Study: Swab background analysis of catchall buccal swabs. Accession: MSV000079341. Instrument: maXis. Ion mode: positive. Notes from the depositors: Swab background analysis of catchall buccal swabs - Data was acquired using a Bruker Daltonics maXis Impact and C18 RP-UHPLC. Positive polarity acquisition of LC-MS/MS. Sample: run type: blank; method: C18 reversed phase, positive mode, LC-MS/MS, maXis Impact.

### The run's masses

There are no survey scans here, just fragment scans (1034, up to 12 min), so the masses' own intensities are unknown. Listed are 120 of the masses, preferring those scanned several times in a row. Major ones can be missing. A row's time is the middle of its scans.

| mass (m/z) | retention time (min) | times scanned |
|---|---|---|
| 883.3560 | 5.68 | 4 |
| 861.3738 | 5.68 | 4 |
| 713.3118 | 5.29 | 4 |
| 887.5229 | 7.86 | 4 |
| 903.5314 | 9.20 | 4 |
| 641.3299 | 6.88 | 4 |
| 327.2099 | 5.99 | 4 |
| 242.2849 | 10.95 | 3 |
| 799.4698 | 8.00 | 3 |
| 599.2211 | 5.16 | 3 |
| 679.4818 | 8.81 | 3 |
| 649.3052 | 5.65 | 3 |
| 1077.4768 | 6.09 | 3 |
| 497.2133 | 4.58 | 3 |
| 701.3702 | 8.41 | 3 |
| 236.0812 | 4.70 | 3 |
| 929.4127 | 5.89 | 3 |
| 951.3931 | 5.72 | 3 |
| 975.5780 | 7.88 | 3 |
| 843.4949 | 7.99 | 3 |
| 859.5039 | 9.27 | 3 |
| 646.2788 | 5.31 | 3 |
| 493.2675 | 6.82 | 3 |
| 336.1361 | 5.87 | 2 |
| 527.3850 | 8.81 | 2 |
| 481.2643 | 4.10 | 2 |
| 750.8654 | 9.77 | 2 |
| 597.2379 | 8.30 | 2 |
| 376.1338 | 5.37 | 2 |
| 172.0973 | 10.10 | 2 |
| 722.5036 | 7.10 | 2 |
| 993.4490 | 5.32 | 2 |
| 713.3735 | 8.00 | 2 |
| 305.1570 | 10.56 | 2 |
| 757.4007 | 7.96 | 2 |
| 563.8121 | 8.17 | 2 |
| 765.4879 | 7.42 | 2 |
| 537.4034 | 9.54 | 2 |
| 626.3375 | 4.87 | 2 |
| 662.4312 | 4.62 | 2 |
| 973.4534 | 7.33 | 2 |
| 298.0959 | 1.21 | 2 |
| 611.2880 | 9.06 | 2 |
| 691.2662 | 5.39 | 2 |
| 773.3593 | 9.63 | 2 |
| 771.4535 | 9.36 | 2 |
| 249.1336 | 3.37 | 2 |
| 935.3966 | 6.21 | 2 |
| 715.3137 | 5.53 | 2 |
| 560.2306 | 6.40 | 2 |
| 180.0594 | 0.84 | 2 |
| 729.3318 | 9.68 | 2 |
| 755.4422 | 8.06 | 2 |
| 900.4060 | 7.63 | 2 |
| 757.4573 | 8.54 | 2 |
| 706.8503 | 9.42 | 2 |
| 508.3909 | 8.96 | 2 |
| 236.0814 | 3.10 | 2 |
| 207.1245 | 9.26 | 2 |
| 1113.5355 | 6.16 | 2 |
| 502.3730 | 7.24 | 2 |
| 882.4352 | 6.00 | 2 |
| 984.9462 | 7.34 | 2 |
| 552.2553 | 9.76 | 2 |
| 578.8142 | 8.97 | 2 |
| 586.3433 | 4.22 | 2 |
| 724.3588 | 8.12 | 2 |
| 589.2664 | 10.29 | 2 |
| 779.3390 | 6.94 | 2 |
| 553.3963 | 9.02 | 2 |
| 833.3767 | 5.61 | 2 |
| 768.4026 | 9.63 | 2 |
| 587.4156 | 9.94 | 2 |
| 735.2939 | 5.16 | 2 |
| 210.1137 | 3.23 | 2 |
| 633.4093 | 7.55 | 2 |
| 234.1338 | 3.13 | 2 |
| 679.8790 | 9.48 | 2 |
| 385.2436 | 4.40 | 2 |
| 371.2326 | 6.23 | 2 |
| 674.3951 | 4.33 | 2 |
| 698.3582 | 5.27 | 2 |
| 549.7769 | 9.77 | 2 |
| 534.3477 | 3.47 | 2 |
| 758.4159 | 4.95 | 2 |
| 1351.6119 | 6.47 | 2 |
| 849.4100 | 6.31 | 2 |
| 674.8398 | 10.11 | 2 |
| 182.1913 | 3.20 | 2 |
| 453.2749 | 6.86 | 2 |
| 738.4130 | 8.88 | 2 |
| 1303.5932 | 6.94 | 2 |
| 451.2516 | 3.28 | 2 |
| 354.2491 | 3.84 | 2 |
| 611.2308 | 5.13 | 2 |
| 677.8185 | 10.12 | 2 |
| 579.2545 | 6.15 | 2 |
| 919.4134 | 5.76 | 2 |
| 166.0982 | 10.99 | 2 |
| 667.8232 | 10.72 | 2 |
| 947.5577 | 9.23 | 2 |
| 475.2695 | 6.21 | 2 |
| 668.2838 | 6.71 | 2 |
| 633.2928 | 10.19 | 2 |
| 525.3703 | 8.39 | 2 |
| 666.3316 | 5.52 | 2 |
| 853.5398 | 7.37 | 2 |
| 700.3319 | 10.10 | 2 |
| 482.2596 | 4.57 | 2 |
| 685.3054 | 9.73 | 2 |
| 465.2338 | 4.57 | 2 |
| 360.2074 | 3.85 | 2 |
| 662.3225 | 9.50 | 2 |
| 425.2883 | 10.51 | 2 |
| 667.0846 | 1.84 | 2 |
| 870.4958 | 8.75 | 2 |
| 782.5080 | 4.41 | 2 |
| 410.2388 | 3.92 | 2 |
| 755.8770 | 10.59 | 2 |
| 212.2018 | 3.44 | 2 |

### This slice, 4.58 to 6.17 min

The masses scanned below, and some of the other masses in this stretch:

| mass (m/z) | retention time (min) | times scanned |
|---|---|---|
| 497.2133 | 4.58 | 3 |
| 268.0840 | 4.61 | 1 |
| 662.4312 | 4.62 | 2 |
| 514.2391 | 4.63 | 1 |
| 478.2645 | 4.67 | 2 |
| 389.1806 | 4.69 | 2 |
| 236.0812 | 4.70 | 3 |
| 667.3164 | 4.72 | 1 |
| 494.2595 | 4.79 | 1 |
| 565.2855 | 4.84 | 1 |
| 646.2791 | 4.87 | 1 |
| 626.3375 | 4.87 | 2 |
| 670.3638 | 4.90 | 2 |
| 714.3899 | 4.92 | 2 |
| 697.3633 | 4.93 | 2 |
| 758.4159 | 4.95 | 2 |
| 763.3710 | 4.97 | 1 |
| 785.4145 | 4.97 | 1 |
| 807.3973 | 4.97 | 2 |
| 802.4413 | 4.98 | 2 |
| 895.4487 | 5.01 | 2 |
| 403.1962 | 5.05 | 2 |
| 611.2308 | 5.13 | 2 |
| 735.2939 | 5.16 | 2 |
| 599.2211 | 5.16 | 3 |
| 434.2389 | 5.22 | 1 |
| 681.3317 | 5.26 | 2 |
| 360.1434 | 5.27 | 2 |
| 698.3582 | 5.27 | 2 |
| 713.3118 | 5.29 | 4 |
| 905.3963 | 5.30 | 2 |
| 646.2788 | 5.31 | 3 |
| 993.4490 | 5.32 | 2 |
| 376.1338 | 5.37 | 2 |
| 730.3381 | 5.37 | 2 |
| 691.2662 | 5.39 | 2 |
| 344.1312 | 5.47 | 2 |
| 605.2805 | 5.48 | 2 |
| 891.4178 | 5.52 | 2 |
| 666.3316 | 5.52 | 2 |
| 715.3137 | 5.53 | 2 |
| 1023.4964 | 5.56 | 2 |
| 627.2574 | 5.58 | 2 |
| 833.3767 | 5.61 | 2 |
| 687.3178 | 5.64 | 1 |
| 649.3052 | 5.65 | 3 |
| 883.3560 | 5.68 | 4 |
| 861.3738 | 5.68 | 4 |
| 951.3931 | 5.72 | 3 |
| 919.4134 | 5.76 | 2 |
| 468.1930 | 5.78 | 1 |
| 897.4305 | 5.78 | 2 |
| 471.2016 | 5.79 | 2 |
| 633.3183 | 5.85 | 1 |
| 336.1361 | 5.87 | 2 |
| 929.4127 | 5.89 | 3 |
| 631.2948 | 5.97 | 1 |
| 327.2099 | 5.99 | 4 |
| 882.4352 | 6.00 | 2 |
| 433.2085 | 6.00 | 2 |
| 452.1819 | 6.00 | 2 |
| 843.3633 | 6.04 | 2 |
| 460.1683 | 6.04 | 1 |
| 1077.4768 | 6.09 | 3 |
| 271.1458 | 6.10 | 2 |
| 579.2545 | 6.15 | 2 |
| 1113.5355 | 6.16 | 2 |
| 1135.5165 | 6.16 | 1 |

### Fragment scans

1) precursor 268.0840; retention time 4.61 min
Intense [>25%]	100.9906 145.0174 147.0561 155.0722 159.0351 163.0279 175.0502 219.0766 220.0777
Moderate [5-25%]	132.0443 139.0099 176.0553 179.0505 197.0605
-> Reads as calcium adduct ion (CaC11H18NO4+).

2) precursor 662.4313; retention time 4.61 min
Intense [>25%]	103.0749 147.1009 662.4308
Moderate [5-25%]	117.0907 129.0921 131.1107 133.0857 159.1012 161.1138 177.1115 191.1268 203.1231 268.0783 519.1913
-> Ion formula probably C30H64NO14+.
Assigned peaks: 103.0749 = C5H11O2+ | 117.0907 = C6H13O2+ | 129.0921 = C7H13O2+ | 133.0857 = C6H13O3+ | 147.1009 = C7H15O3+ | 159.1012 = C8H15O3+ | 177.1115 = C8H17O4+ | 191.1268 = C9H19O4+ | 662.4308 = C30H64NO14+ precursor

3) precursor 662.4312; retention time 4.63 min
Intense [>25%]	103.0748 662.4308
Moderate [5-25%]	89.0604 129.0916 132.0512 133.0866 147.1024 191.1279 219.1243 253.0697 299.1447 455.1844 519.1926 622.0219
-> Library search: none. No confident formula. By mass alone: 89.0604 C4H9O2+. Commonly read as 89.0604 (polyethylene glycol unit), though other structures fit.

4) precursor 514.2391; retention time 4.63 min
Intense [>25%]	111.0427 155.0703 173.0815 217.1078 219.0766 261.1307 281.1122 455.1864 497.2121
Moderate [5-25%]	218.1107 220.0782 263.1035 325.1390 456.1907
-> Ion formula probably C23H36N3O10+.
Assigned peaks: 173.0815 = C8H13O4+ | 217.1078 = C10H17O5+ | 219.0766 = C11H11N2O3+ | 263.1035 = C13H15N2O4+ | 281.1122 = C13H17N2O5+ | 325.1390 = C15H21N2O6+ | 455.1864 = C22H31O10+ | 497.2121 = C23H33N2O10+

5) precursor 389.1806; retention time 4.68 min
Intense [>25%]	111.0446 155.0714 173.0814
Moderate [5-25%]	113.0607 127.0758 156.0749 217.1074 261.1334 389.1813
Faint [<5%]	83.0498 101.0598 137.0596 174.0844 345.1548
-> Tentatively 1,4,7,14,17-pentaoxacyclotricosane-8,13,18,23-tetrone, O=C1CCCCC(=O)OCCOC(=O)CCCCC(=O)OCCOCCO1 (C18H28O9, [M+H]+).
Chance of each structure for C18H28O9 [M+H]+: 1,4,7,14,17-pentaoxacyclotricosane-8,13,18,23-tetrone, O=C1CCCCC(=O)OCCOC(=O)CCCCC(=O)OCCOCCO1, p=51% | something else, p=49%
Assigned peaks: 83.0498 = C5H7O+ | 101.0598 = C5H9O2+ | 111.0446 = C6H7O2+ | 113.0607 = C6H9O2+ | 127.0758 = C7H11O2+ | 173.0814 = C8H13O4+ | 217.1074 = C10H17O5+ | 261.1334 = C12H21O6+ | 345.1548 = C16H25O8+ | 389.1813 = C18H29O9+ precursor

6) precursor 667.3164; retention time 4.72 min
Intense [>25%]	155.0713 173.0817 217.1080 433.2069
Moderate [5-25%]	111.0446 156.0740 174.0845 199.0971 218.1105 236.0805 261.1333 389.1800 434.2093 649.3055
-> Ion C30H51O16+, likely [M+H]+ of C30H50O16; structure open. Likely class: Carboxylic acids and derivatives.
Assigned peaks: 111.0446 = C6H7O2+ | 173.0817 = C8H13O4+ | 199.0971 = C10H15O4+ | 217.1080 = C10H17O5+ | 261.1333 = C12H21O6+ | 389.1800 = C18H29O9+ | 433.2069 = C20H33O10+ | 649.3055 = C30H49O15+

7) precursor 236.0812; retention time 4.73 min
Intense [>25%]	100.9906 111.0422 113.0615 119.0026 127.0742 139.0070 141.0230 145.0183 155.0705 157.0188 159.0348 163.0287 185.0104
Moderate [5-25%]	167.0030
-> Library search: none. No confident formula. Precursor loses C3H9NO2 to 145.0183. By mass alone: 113.0615 C6H9O2+.

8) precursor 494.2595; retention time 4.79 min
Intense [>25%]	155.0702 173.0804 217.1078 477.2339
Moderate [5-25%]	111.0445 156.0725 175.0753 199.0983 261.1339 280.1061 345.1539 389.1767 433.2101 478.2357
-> Ion C22H40NO11+, likely [M+NH4]+ of C22H36O11; structure open. Likely class: Carboxylic acids and derivatives.
Assigned peaks: 111.0445 = C6H7O2+ | 173.0804 = C8H13O4+ | 175.0753 = C11H11O2+ | 199.0983 = C10H15O4+ | 217.1078 = C10H17O5+ | 261.1339 = C12H21O6+ | 280.1061 = C10H18NO8+ | 345.1539 = C16H25O8+ | 389.1767 = C18H29O9+ | 433.2101 = C20H33O10+ | 477.2339 = C22H37O11+

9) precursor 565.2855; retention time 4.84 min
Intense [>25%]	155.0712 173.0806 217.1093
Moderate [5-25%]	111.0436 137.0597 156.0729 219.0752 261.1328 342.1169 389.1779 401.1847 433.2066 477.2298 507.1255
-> Ion formula probably C26H45O13+.
Assigned peaks: 111.0436 = C6H7O2+ | 137.0597 = C8H9O2+ | 173.0806 = C8H13O4+ | 217.1093 = C10H17O5+ | 261.1328 = C12H21O6+ | 389.1779 = C18H29O9+ | 401.1847 = C19H29O9+ | 433.2066 = C20H33O10+ | 477.2298 = C22H37O11+

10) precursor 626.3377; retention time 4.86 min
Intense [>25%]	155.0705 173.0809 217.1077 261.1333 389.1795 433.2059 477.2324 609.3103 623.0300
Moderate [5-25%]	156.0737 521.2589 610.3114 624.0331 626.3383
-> Ion C28H52NO14+, likely [M+NH4]+ of C28H48O14; structure open.
Assigned peaks: 173.0809 = C8H13O4+ | 217.1077 = C10H17O5+ | 261.1333 = C12H21O6+ | 389.1795 = C18H29O9+ | 433.2059 = C20H33O10+ | 477.2324 = C22H37O11+ | 521.2589 = C24H41O12+ | 609.3103 = C28H49O14+ | 626.3383 = C28H52NO14+ precursor

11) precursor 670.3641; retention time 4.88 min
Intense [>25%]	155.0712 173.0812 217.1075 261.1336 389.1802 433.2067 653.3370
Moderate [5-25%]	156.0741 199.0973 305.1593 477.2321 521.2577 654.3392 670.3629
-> Ion C30H56NO15+, likely [M+NH4]+ of C30H52O15; structure open. Likely class: Carboxylic acids and derivatives.
Assigned peaks: 173.0812 = C8H13O4+ | 199.0973 = C10H15O4+ | 217.1075 = C10H17O5+ | 261.1336 = C12H21O6+ | 305.1593 = C14H25O7+ | 389.1802 = C18H29O9+ | 433.2067 = C20H33O10+ | 477.2321 = C22H37O11+ | 521.2577 = C24H41O12+ | 653.3370 = C30H53O15+ | 670.3629 = C30H56NO15+ precursor

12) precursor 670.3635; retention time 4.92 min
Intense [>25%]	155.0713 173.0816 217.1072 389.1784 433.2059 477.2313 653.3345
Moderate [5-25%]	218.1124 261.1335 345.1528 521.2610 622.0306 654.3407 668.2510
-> The ion is C30H56NO15+. Likely class: Carboxylic acids and derivatives.
Assigned peaks: 173.0816 = C8H13O4+ | 217.1072 = C10H17O5+ | 261.1335 = C12H21O6+ | 389.1784 = C18H29O9+ | 433.2059 = C20H33O10+ | 477.2313 = C22H37O11+ | 521.2610 = C24H41O12+ | 653.3345 = C30H53O15+ | 654.3407 = C29H52NO15+

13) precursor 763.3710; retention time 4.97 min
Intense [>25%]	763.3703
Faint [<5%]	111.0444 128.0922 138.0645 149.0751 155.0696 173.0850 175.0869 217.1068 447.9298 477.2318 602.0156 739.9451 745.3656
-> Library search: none. No confident formula. Precursor loses H2O to 745.3656.

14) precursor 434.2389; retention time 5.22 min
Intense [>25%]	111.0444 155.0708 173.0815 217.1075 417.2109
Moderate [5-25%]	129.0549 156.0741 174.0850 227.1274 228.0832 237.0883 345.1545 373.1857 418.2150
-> Ion C20H36NO9+, likely [M+NH4]+ of C20H32O9; structure open.
Chance of each structure for C20H32O9 [M+NH4]+: O=C1CCCCC(=O)OCCOCCOC(=O)CCCCC(=O)OCCCCO1 (in silico), p=15% | something else, p=85%
Assigned peaks: 111.0444 = C6H7O2+ | 129.0549 = C6H9O3+ | 173.0815 = C8H13O4+ | 217.1075 = C10H17O5+ | 227.1274 = C12H19O4+ | 228.0832 = C17H10N+ | 345.1545 = C16H25O8+ | 373.1857 = C18H29O8+ | 417.2109 = C20H33O9+

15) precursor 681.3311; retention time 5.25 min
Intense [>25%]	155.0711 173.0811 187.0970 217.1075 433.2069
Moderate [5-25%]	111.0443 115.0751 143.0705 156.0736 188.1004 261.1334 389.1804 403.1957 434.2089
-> Ion C31H53O16+, likely [M+H]+ of C31H52O16; structure open. Likely class: Carboxylic acids and derivatives.
Assigned peaks: 111.0443 = C6H7O2+ | 115.0751 = C6H11O2+ | 143.0705 = C7H11O3+ | 173.0811 = C8H13O4+ | 187.0970 = C9H15O4+ | 217.1075 = C10H17O5+ | 261.1334 = C12H21O6+ | 389.1804 = C18H29O9+ | 403.1957 = C19H31O9+ | 433.2069 = C20H33O10+

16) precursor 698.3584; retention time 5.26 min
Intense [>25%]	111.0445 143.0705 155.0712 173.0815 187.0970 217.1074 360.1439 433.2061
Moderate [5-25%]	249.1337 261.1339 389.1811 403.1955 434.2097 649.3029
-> Appears at about the same time as scan 15, and together they fit one molecule, C31H52O16, as [M+H]+ there and [M+NH4]+ here. That would make the ion C31H56NO16+.
Assigned peaks: 111.0445 = C6H7O2+ | 143.0705 = C7H11O3+ | 173.0815 = C8H13O4+ | 187.0970 = C9H15O4+ | 217.1074 = C10H17O5+ | 249.1337 = C11H21O6+ | 261.1339 = C12H21O6+ | 360.1439 = C19H22NO6+ | 389.1811 = C18H29O9+ | 403.1955 = C19H31O9+ | 433.2061 = C20H33O10+ | 649.3029 = C30H49O15+

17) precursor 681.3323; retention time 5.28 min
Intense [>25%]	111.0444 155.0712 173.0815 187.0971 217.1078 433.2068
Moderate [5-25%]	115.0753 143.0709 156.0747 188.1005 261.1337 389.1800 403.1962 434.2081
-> Ion C31H53O16+, likely [M+H]+ of C31H52O16; structure open. Likely class: Carboxylic acids and derivatives.
Assigned peaks: 111.0444 = C6H7O2+ | 115.0753 = C6H11O2+ | 143.0709 = C7H11O3+ | 173.0815 = C8H13O4+ | 187.0971 = C9H15O4+ | 217.1078 = C10H17O5+ | 261.1337 = C12H21O6+ | 389.1800 = C18H29O9+ | 403.1962 = C19H31O9+ | 433.2068 = C20H33O10+

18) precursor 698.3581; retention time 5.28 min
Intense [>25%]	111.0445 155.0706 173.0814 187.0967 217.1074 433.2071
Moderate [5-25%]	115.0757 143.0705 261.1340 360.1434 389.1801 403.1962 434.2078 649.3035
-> Elutes with scan 15, and together they fit one molecule, C31H52O16, as [M+H]+ there and [M+NH4]+ here. So this ion is probably C31H56NO16+.
Assigned peaks: 111.0445 = C6H7O2+ | 115.0757 = C6H11O2+ | 143.0705 = C7H11O3+ | 173.0814 = C8H13O4+ | 187.0967 = C9H15O4+ | 217.1074 = C10H17O5+ | 261.1340 = C12H21O6+ | 360.1434 = C19H22NO6+ | 389.1801 = C18H29O9+ | 403.1962 = C19H31O9+ | 433.2071 = C20H33O10+ | 649.3035 = C30H49O15+

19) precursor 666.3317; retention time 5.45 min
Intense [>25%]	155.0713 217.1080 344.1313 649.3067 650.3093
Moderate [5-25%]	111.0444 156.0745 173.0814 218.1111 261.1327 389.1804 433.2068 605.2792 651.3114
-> The ion is C30H52NO15+. Likely class: Carboxylic acids and derivatives.
Assigned peaks: 111.0444 = C6H7O2+ | 173.0814 = C8H13O4+ | 217.1080 = C10H17O5+ | 261.1327 = C12H21O6+ | 389.1804 = C18H29O9+ | 433.2068 = C20H33O10+ | 605.2792 = C28H45O14+ | 649.3067 = C30H49O15+

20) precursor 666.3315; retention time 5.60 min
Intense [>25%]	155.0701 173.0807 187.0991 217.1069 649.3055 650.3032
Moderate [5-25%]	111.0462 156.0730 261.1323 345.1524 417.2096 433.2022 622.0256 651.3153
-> The ion is C30H52NO15+.
Assigned peaks: 173.0807 = C8H13O4+ | 217.1069 = C10H17O5+ | 261.1323 = C12H21O6+ | 417.2096 = C20H33O9+ | 649.3055 = C30H49O15+ | 650.3032 = C29H48NO15+

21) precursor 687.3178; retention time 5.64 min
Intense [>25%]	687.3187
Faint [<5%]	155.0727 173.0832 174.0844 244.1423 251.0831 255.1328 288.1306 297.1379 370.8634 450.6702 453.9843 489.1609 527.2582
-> Ion formula probably C31H52NaO15+. Another ion of the same compound would help confirm this.

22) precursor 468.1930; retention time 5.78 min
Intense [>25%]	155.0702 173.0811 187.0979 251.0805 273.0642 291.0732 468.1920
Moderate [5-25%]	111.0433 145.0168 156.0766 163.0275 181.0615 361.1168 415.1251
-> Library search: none. Formula candidates: C25H30N3O4S+ 0.13.

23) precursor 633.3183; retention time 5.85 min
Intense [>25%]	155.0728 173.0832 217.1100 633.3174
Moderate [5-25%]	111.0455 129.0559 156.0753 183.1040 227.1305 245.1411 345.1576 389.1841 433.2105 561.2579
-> Ion formula probably C30H49O14+. Some main peaks are unassigned, so the spectrum may be mixed.

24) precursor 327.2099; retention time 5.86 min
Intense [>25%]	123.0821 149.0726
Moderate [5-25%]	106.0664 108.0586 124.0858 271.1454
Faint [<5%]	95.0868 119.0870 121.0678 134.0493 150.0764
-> Ion C20H27N2O2+, likely [M+H]+ of C20H26N2O2; structure open.
Assigned peaks: 95.0868 = C7H11+ | 106.0664 = C7H8N+ | 123.0821 = C8H11O+ | 149.0726 = C8H9N2O+ | 271.1454 = C16H19N2O2+

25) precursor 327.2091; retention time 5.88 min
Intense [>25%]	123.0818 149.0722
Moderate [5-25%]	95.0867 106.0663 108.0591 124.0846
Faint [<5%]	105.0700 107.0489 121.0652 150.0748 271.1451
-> Ion C20H27N2O2+, likely [M+H]+ of C20H26N2O2; structure open.
Assigned peaks: 95.0867 = C7H11+ | 106.0663 = C7H8N+ | 123.0818 = C8H11O+ | 149.0722 = C8H9N2O+

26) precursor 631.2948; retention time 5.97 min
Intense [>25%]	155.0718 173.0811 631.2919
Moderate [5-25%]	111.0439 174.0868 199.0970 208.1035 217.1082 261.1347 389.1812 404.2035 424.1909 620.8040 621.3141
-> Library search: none. Formula candidates: C30H47O14+ 0.17.

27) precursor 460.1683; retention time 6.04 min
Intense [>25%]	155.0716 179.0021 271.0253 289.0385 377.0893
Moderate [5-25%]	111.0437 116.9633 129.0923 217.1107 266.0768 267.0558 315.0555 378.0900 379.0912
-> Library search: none. No confident formula.

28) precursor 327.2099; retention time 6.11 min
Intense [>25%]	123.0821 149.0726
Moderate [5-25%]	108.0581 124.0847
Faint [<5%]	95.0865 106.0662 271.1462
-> Ion C20H27N2O2+, likely [M+H]+ of C20H26N2O2; structure open.
Assigned peaks: 95.0865 = C7H11+ | 106.0662 = C7H8N+ | 123.0821 = C8H11O+ | 149.0726 = C8H9N2O+

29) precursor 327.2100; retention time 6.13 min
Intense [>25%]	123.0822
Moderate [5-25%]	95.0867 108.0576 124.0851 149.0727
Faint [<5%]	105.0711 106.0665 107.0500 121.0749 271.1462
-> Ion C20H27N2O2+, likely [M+H]+ of C20H26N2O2; structure open.
Assigned peaks: 95.0867 = C7H11+ | 106.0665 = C7H8N+ | 121.0749 = C7H9N2+ | 123.0822 = C8H11O+ | 149.0727 = C8H9N2O+

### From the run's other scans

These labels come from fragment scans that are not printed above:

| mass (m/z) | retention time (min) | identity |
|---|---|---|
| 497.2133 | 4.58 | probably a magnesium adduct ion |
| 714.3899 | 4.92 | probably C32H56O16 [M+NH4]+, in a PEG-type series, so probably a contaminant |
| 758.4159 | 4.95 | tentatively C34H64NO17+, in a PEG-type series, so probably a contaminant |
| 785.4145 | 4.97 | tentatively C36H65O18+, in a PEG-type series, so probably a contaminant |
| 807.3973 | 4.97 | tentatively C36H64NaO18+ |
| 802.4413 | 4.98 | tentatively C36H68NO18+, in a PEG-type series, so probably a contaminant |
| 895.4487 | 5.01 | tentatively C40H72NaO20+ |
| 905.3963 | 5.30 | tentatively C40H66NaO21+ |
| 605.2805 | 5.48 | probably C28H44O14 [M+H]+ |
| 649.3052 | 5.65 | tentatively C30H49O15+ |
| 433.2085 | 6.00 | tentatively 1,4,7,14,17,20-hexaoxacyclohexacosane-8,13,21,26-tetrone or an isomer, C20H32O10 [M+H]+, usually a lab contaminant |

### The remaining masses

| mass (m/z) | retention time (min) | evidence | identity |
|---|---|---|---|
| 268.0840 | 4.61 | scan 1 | probably a calcium adduct ion |
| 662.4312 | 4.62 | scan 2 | tentatively C30H64NO14+, in a PEG-type series, so probably a contaminant |
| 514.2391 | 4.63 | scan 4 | tentatively C23H36N3O10+ |
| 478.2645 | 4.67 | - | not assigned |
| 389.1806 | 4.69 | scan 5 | tentatively 1,4,7,14,17-pentaoxacyclotricosane-8,13,18,23-tetrone, C18H28O9 [M+H]+, usually a lab contaminant |
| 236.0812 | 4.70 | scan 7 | not assigned |
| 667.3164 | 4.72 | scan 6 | probably C30H50O16 [M+H]+ |
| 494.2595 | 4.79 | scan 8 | probably C22H36O11 [M+NH4]+ |
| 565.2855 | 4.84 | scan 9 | tentatively C26H45O13+, in a PEG-type series, so probably a contaminant |
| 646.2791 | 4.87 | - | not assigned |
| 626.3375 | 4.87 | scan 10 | probably C28H48O14 [M+NH4]+, in a PEG-type series, so probably a contaminant |
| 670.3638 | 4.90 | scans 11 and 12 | probably C30H52O15 [M+NH4]+, in a PEG-type series, so probably a contaminant |
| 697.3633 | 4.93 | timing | probably [M+H]+ of the molecule that gives 714.3899 (C32H56O16), in a PEG-type series, so probably a contaminant |
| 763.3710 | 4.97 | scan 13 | not assigned |
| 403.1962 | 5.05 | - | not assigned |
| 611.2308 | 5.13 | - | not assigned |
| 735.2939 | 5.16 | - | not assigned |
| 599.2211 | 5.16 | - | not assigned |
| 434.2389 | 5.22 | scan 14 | probably C20H32O9 [M+NH4]+ |
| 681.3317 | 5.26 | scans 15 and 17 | probably C31H52O16 [M+H]+ |
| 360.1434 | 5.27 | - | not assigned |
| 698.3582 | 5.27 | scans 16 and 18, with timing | probably [M+NH4]+ of the molecule that gives 681.3317 (C31H52O16) |
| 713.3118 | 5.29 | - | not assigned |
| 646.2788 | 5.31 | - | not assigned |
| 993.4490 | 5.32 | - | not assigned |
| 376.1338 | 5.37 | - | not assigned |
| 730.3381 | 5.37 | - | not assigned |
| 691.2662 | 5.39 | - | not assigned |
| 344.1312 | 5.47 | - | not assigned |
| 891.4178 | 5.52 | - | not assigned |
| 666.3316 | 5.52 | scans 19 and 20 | C30H52NO15+ |
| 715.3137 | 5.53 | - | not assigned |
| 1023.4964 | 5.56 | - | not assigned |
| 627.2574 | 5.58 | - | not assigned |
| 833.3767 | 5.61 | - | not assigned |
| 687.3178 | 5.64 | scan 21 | tentatively C31H52NaO15+ |
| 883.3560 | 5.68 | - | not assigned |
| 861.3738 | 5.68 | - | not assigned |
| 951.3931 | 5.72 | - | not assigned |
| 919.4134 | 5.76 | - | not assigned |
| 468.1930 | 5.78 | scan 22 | not assigned |
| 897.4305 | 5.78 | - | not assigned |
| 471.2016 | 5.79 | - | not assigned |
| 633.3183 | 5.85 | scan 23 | tentatively C30H49O14+ (the spectrum may be mixed) |
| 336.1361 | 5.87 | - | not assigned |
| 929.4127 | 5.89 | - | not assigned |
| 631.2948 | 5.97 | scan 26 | not assigned |
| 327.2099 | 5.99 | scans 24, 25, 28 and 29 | probably C20H26N2O2 [M+H]+ |
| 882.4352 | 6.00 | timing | probably [2M+NH4]+ of the molecule that gives 433.2085 (C20H32O10), usually a lab contaminant |
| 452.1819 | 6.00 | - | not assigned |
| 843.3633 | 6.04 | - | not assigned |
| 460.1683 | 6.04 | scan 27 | not assigned |
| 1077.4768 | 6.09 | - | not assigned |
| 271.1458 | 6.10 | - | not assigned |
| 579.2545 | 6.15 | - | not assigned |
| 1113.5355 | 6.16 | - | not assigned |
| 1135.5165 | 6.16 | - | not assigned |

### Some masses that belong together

- At 4.92 min, 2 masses probably come from one molecule, C32H56O16, in a PEG-type series, so probably a contaminant: 714.3899 [M+NH4]+ and 697.3633 [M+H]+.
- At 5.26 min, 2 masses probably come from one molecule, C31H52O16: 681.3317 [M+H]+ and 698.3582 [M+NH4]+.
- At 6.00 min, 2 masses probably come from one molecule, tentatively 1,4,7,14,17,20-hexaoxacyclohexacosane-8,13,21,26-tetrone or an isomer (C20H32O10), usually a lab contaminant: 433.2085 [M+H]+ and 882.4352 [2M+NH4]+.